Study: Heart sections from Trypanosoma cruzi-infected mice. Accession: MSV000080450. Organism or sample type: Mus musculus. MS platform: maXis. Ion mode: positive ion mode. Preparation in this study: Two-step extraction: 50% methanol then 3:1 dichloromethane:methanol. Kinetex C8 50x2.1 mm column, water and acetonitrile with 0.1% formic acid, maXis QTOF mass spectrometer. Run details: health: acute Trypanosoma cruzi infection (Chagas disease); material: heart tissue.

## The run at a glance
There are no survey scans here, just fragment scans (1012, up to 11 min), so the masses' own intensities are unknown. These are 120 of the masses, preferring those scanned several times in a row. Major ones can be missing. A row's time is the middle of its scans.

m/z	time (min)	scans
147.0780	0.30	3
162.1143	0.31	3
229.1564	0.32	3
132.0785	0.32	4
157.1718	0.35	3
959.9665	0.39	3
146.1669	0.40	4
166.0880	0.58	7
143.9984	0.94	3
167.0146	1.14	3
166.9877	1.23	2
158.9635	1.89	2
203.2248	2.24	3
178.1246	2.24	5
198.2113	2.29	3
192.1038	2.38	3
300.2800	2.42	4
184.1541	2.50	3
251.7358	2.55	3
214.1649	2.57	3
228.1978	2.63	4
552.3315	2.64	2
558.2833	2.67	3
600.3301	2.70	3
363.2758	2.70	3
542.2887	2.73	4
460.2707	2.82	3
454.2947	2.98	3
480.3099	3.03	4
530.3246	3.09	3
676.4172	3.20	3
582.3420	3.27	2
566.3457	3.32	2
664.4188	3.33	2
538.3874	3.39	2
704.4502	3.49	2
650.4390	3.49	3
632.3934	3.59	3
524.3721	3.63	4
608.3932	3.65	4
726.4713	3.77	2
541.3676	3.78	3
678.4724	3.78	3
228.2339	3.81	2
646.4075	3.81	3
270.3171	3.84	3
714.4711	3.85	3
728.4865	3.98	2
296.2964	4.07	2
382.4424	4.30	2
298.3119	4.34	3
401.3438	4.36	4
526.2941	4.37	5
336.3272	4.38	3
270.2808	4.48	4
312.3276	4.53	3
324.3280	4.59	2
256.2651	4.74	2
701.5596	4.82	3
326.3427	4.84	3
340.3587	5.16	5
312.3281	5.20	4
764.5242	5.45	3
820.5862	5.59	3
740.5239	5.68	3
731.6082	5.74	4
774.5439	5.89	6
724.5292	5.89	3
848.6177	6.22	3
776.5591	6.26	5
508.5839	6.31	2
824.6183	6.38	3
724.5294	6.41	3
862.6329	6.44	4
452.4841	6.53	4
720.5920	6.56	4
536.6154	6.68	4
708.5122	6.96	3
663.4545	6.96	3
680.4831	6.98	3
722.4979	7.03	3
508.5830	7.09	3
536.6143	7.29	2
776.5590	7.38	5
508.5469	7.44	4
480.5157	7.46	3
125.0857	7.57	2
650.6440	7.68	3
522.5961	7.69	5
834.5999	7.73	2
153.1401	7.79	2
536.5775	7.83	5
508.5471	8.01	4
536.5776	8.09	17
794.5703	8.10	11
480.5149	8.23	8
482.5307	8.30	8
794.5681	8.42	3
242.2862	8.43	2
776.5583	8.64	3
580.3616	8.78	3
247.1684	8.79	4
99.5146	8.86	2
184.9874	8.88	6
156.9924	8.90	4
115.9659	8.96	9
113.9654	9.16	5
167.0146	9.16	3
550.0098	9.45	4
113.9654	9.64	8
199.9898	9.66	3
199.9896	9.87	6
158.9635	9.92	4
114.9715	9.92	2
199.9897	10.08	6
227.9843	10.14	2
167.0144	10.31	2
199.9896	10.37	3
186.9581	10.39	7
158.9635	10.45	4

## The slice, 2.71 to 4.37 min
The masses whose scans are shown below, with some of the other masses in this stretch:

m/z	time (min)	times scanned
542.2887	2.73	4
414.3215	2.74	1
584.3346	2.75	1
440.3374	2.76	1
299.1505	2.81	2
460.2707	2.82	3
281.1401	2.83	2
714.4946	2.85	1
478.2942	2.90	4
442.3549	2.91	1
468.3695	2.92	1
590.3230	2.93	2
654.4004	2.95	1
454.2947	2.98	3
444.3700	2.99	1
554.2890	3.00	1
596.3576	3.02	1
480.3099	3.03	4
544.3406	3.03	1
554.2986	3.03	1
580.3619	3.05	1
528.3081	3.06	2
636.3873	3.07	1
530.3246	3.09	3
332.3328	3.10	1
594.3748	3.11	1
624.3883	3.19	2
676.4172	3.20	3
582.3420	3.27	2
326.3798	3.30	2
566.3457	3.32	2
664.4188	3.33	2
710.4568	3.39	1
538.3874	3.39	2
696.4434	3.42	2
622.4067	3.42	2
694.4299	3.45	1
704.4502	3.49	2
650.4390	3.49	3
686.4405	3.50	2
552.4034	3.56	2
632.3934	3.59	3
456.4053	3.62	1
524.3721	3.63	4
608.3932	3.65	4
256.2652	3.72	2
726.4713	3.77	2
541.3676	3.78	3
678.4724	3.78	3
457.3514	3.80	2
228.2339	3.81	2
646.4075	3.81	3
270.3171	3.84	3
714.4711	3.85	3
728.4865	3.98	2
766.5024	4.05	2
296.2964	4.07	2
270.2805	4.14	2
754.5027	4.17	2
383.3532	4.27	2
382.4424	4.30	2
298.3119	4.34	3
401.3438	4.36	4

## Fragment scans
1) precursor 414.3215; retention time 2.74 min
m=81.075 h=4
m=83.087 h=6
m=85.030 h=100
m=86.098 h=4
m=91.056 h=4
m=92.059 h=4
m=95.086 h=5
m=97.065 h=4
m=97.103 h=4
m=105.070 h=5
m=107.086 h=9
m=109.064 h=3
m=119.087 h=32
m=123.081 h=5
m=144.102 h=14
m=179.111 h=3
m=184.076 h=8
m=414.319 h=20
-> Tentatively the lipid CAR 16:1;O (C23H43NO5, [M+H]+). (p = 0.58).
Fragment ions: m/z 83.087 C6H11+; m/z 85.030 C4H5O2+; m/z 95.086 C7H11+; m/z 97.065 C6H9O+; m/z 97.103 C7H13+; m/z 105.070 C8H9+; m/z 107.086 C8H11+; m/z 119.087 C9H11+; m/z 123.081 C8H11O+; m/z 144.102 C7H14NO2+; m/z 414.319 C23H44NO5+ precursor

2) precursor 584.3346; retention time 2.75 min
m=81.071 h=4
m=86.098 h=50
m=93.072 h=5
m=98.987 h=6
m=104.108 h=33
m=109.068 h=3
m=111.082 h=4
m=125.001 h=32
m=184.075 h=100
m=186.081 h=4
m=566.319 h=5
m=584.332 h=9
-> Tentatively the lipid LPC 22:6;O (C30H50NO8P, [M+H]+). (p = 0.57).
Fragment ions: m/z 86.098 C5H12N+; m/z 93.072 C7H9+; m/z 104.108 C5H14NO+; m/z 566.319 C30H49NO7P+ (loss of H2O); m/z 584.332 C30H51NO8P+ precursor

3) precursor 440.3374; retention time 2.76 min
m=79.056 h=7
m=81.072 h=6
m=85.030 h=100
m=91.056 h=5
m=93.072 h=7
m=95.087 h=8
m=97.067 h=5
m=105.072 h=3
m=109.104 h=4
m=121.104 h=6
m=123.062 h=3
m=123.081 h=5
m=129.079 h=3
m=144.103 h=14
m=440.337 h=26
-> Best ion formula, uncertain: C25H46NO5+. A better scan would help confirm this. Much of the strong signal is not assigned to this ion.

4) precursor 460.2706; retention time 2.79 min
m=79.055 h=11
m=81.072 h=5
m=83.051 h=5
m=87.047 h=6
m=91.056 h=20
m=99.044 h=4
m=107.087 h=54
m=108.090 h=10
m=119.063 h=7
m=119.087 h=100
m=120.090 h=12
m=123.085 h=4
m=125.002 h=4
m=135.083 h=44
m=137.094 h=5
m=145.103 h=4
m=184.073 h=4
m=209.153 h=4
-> The ion is C26H38NO6+. A better scan would help confirm this. (p = 0.93).
Fragment ions: m/z 79.055 C6H7+; m/z 81.072 C6H9+; m/z 83.051 C5H7O+; m/z 91.056 C7H7+; m/z 107.087 C8H11+; m/z 119.087 C9H11+; m/z 209.153 C13H21O2+

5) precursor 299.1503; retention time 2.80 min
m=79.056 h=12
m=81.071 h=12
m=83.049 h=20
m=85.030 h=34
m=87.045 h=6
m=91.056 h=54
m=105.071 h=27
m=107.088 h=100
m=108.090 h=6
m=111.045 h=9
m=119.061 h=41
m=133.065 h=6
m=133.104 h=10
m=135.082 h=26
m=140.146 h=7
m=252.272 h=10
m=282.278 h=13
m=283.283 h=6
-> Best ion formula, uncertain: C15H23O6+. This ion alone may not settle the call. Much of the strong signal is not assigned to this ion.

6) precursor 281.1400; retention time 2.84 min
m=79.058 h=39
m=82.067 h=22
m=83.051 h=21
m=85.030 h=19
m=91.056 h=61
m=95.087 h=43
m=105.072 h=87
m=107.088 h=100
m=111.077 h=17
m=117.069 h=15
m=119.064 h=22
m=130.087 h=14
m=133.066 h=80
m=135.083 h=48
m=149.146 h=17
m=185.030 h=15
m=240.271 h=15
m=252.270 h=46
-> Best ion formula, uncertain: C15H21O5+. A better scan would help confirm this. Much of the strong signal is not assigned to this ion.

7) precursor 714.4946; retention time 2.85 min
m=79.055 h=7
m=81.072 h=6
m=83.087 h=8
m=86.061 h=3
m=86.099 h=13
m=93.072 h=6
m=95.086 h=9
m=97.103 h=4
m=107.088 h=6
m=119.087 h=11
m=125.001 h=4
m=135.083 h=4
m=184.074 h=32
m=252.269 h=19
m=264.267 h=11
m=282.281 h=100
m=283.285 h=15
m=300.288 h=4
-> By mass alone: 95.086 C7H11+, 93.072 C7H9+, 83.087 C6H11+, 79.055 C6H7+. Formula: undetermined. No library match.

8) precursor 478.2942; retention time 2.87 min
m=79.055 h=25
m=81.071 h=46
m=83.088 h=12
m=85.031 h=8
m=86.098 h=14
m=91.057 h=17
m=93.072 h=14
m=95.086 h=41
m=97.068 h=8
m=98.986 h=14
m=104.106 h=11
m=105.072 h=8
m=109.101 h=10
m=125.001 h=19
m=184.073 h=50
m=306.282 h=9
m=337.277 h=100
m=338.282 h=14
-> Best ion formula, uncertain: C23H45NO7P+. (p = 0.88).
Fragment ions: m/z 79.055 C6H7+; m/z 81.071 C6H9+; m/z 93.072 C7H9+; m/z 95.086 C7H11+; m/z 98.986 H4O4P+; m/z 104.106 C5H14NO+; m/z 105.072 C8H9+; m/z 109.101 C8H13+; m/z 184.073 C5H15NO4P+; m/z 306.282 C20H36NO+ (loss of C3H9O6P); m/z 337.277 C21H37O3+ (loss of C2H8NO4P)

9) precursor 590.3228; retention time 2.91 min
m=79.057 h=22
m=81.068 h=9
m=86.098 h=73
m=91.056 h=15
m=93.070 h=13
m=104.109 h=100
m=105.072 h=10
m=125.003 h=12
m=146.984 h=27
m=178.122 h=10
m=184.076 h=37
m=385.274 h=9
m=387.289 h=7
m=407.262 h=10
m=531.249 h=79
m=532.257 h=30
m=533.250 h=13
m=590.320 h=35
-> The ion is C30H50NNaO7P+. (p = 0.97).
Fragment ions: m/z 86.098 C5H12N+; m/z 91.056 C7H7+; m/z 93.070 C7H9+; m/z 146.984 C4H4O4P+; m/z 184.076 C12H10NO+; m/z 407.262 C27H35O3+; m/z 531.249 C27H41NaO7P+ (loss of C3H9N); m/z 590.320 C30H50NNaO7P+ precursor

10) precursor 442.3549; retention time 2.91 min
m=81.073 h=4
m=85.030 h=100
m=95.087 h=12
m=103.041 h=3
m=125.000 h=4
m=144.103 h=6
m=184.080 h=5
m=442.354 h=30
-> Best ion formula, uncertain: C25H48NO5+. Much of the strong signal is not assigned to this ion.

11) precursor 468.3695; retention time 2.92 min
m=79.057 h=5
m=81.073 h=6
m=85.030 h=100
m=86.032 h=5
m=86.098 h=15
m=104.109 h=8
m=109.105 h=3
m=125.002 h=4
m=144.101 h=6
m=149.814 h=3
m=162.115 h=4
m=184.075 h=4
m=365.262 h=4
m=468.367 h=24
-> Best ion formula, uncertain: C27H50NO5+. A better scan would help confirm this. (p = 0.79).
Fragment ions: m/z 85.030 C4H5O2+; m/z 86.098 C5H12N+; m/z 104.109 C5H14NO+; m/z 144.101 C7H14NO2+; m/z 184.075 C12H10NO+

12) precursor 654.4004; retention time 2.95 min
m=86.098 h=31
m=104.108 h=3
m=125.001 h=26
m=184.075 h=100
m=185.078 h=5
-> Best ion formula, uncertain: C31H61NO11P+. This ion alone may not settle the call. (p = 0.82).
Fragment ions: m/z 86.098 C5H12N+

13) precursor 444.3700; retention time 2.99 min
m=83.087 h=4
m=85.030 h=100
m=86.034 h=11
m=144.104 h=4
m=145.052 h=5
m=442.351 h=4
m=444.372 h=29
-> The ion is C25H50NO5+. A better scan would help confirm this. Much of the strong signal is not assigned to this ion.

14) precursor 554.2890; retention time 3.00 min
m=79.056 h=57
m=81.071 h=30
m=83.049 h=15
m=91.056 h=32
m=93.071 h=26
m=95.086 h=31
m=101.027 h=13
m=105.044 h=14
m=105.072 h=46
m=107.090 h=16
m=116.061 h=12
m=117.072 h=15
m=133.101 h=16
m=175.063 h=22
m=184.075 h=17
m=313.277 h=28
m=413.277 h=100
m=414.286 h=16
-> By mass alone: 95.086 C7H11+, 93.071 C7H9+, 81.071 C6H9+, 79.056 C6H7+. Formula: undetermined. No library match.

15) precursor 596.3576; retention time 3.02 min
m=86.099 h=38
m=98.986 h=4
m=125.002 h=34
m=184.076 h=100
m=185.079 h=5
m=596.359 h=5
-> Likely the lipid PC 20:1;O2 (C28H54NO10P, [M+H]+). (p = 0.78)

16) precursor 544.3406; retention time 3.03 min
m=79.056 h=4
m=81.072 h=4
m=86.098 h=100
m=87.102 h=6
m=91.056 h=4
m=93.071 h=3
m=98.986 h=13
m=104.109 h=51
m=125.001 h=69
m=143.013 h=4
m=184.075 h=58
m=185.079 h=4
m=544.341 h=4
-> The ion is C28H51NO7P+. Much of the strong signal is not assigned to this ion.

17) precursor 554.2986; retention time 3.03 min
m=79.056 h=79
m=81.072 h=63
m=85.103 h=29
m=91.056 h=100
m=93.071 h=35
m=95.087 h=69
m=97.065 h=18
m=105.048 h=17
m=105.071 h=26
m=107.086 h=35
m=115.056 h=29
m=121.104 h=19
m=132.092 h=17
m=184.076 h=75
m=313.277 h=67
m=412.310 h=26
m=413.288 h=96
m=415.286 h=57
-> By mass alone: 107.086 C8H11+, 95.087 C7H11+, 93.071 C7H9+, 85.103 C6H13+, 79.056 C6H7+. Formula: undetermined. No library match.

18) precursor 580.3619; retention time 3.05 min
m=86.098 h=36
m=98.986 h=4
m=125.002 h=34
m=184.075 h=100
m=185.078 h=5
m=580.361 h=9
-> Likely formula C28H54NO9P ([M+H]+, ion C28H55NO9P+). (p = 0.93). Likely class: Glycerophospholipids.
Fragment ions: m/z 86.098 C5H12N+; m/z 98.986 H4O4P+; m/z 580.361 C28H55NO9P+ precursor

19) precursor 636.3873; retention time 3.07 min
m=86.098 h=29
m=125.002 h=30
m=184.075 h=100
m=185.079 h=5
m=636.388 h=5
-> Best ion formula, uncertain: C31H59NO10P+.
Fragment ions: m/z 86.098 C5H12N+

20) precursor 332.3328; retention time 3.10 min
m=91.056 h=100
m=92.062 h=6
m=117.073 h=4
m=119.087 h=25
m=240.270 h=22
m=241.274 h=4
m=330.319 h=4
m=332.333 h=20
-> The ion is C23H42N+. A better scan would help confirm this. Much of the strong signal is not assigned to this ion.

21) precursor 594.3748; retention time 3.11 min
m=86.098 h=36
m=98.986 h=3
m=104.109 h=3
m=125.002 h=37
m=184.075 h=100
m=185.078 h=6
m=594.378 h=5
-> Likely the lipid PC 21:1;O (C29H57NO9P, [M]+). (p = 0.84)

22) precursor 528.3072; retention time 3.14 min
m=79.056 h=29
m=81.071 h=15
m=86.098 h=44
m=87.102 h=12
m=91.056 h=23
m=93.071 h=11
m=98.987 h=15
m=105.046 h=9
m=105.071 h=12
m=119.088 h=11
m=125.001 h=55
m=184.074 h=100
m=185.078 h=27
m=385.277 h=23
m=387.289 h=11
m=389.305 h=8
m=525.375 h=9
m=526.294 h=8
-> The ion is C27H47NO7P+. (p = 0.95). Likely class: Glycerophospholipids. A better scan would help confirm this.
Fragment ions: m/z 79.056 C6H7+; m/z 81.071 C6H9+; m/z 86.098 C5H12N+; m/z 91.056 C7H7+; m/z 93.071 C7H9+; m/z 105.071 C8H9+; m/z 385.277 C25H37O3+; m/z 387.289 C25H39O3+ (loss of C2H8NO4P); m/z 389.305 C25H41O3+ (loss of C2H6NO4P)

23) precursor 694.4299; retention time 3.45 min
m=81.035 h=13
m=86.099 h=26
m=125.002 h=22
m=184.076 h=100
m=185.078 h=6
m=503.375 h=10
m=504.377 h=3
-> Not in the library, but it fragments like PC 28:3;O3 offset by -26.0157 = -C2H2. Formula C34H64NO11P, [M+H]+. The link is tentative.
Fragment ions: m/z 184.076 C12H10NO+

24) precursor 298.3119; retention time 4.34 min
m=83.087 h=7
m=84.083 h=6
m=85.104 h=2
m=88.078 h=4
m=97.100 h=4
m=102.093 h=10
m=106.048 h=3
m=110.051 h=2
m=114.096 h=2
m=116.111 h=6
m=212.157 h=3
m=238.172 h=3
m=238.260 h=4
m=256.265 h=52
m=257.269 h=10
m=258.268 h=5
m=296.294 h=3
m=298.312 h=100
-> Likely formula C19H39NO ([M+H]+, ion C19H40NO+). (p = 0.91).
Fragment ions: m/z 83.087 C6H11+; m/z 84.083 C5H10N+; m/z 97.100 C7H13+; m/z 102.093 C5H12NO+ (loss of C14H28); m/z 256.265 C16H34NO+ (loss of C3H6); m/z 298.312 C19H40NO+ precursor
Candidates for C19H39NO [M+H]+, with the chance of each: Hexadecanoic acid propylamide, CCCCCCCCCCCCCCCC(=O)NCCC: 21%; Palmitoylisopropylamide, CCCCCCCCCCCCCCCC(=O)NC(C)C: 3%; other: 76%

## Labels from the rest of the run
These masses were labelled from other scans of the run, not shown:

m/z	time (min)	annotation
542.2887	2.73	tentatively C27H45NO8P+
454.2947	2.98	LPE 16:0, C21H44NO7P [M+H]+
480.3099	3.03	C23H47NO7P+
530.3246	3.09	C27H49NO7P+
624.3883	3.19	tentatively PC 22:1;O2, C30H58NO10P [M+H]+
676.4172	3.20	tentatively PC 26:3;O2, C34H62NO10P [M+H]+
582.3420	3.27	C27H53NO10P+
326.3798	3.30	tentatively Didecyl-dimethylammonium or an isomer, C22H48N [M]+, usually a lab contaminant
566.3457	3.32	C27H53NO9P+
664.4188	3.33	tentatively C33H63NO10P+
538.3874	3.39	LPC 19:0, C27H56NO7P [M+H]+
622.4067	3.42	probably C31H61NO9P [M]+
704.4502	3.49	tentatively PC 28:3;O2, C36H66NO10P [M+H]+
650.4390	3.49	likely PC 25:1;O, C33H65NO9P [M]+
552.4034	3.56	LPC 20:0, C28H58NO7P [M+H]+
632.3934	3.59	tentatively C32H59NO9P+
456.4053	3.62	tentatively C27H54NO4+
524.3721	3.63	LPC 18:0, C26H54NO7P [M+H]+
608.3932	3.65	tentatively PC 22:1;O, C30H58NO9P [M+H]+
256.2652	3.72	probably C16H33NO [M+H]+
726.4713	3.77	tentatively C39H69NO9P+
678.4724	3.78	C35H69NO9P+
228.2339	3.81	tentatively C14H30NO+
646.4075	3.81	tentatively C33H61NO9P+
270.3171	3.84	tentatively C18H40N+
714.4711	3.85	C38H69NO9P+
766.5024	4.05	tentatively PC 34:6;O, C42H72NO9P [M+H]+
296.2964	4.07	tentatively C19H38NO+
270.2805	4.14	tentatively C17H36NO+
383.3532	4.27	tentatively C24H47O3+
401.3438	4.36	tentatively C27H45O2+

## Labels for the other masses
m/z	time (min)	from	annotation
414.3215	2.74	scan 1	tentatively CAR 16:1;O, C23H43NO5 [M+H]+
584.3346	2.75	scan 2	tentatively LPC 22:6;O, C30H50NO8P [M+H]+
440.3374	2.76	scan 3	tentatively C25H46NO5+ (the spectrum may be mixed)
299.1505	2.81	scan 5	tentatively C15H23O6+ (the spectrum may be mixed)
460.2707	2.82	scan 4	probably C26H38NO6+
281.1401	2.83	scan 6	tentatively C15H21O5+ (the spectrum may be mixed)
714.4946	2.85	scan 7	not assigned
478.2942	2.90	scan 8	tentatively C23H45NO7P+
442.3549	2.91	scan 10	tentatively C25H48NO5+ (the spectrum may be mixed)
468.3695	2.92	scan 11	tentatively C27H50NO5+
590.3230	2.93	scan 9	C30H50NNaO7P+
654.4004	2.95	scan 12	tentatively C31H61NO11P+
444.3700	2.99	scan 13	probably C25H50NO5+ (the spectrum may be mixed)
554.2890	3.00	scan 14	not assigned
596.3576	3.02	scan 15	likely PC 20:1;O2, C28H54NO10P [M+H]+
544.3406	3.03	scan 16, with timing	probably [M+H-2H2O]+ of the molecule that gives 580.3619 (C28H54NO9P)
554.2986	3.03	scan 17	not assigned
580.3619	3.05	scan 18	probably C28H54NO9P [M+H]+
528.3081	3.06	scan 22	probably C27H47NO7P+
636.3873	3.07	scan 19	tentatively C31H59NO10P+
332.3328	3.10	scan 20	probably C23H42N+ (the spectrum may be mixed)
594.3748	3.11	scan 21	likely PC 21:1;O, C29H57NO9P [M]+
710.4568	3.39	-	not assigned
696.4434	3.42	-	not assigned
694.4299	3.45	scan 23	probably C34H64NO11P [M+H]+
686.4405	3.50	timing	probably [M+H-H2O]+ of the molecule that gives 704.4502 (tentatively PC 28:3;O2)
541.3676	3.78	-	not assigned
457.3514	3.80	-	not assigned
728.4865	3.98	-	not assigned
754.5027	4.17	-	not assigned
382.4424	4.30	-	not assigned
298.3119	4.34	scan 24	probably C19H39NO [M+H]+

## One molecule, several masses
- At 3.05 min, 2 masses probably come from one molecule, C28H54NO9P: 580.3619 [M+H]+ and 544.3406 [M+H-2H2O]+.
- At 3.49 min, 2 masses probably come from one molecule, tentatively PC 28:3;O2 (C36H66NO10P): 704.4502 [M+H]+ and 686.4405 [M+H-H2O]+.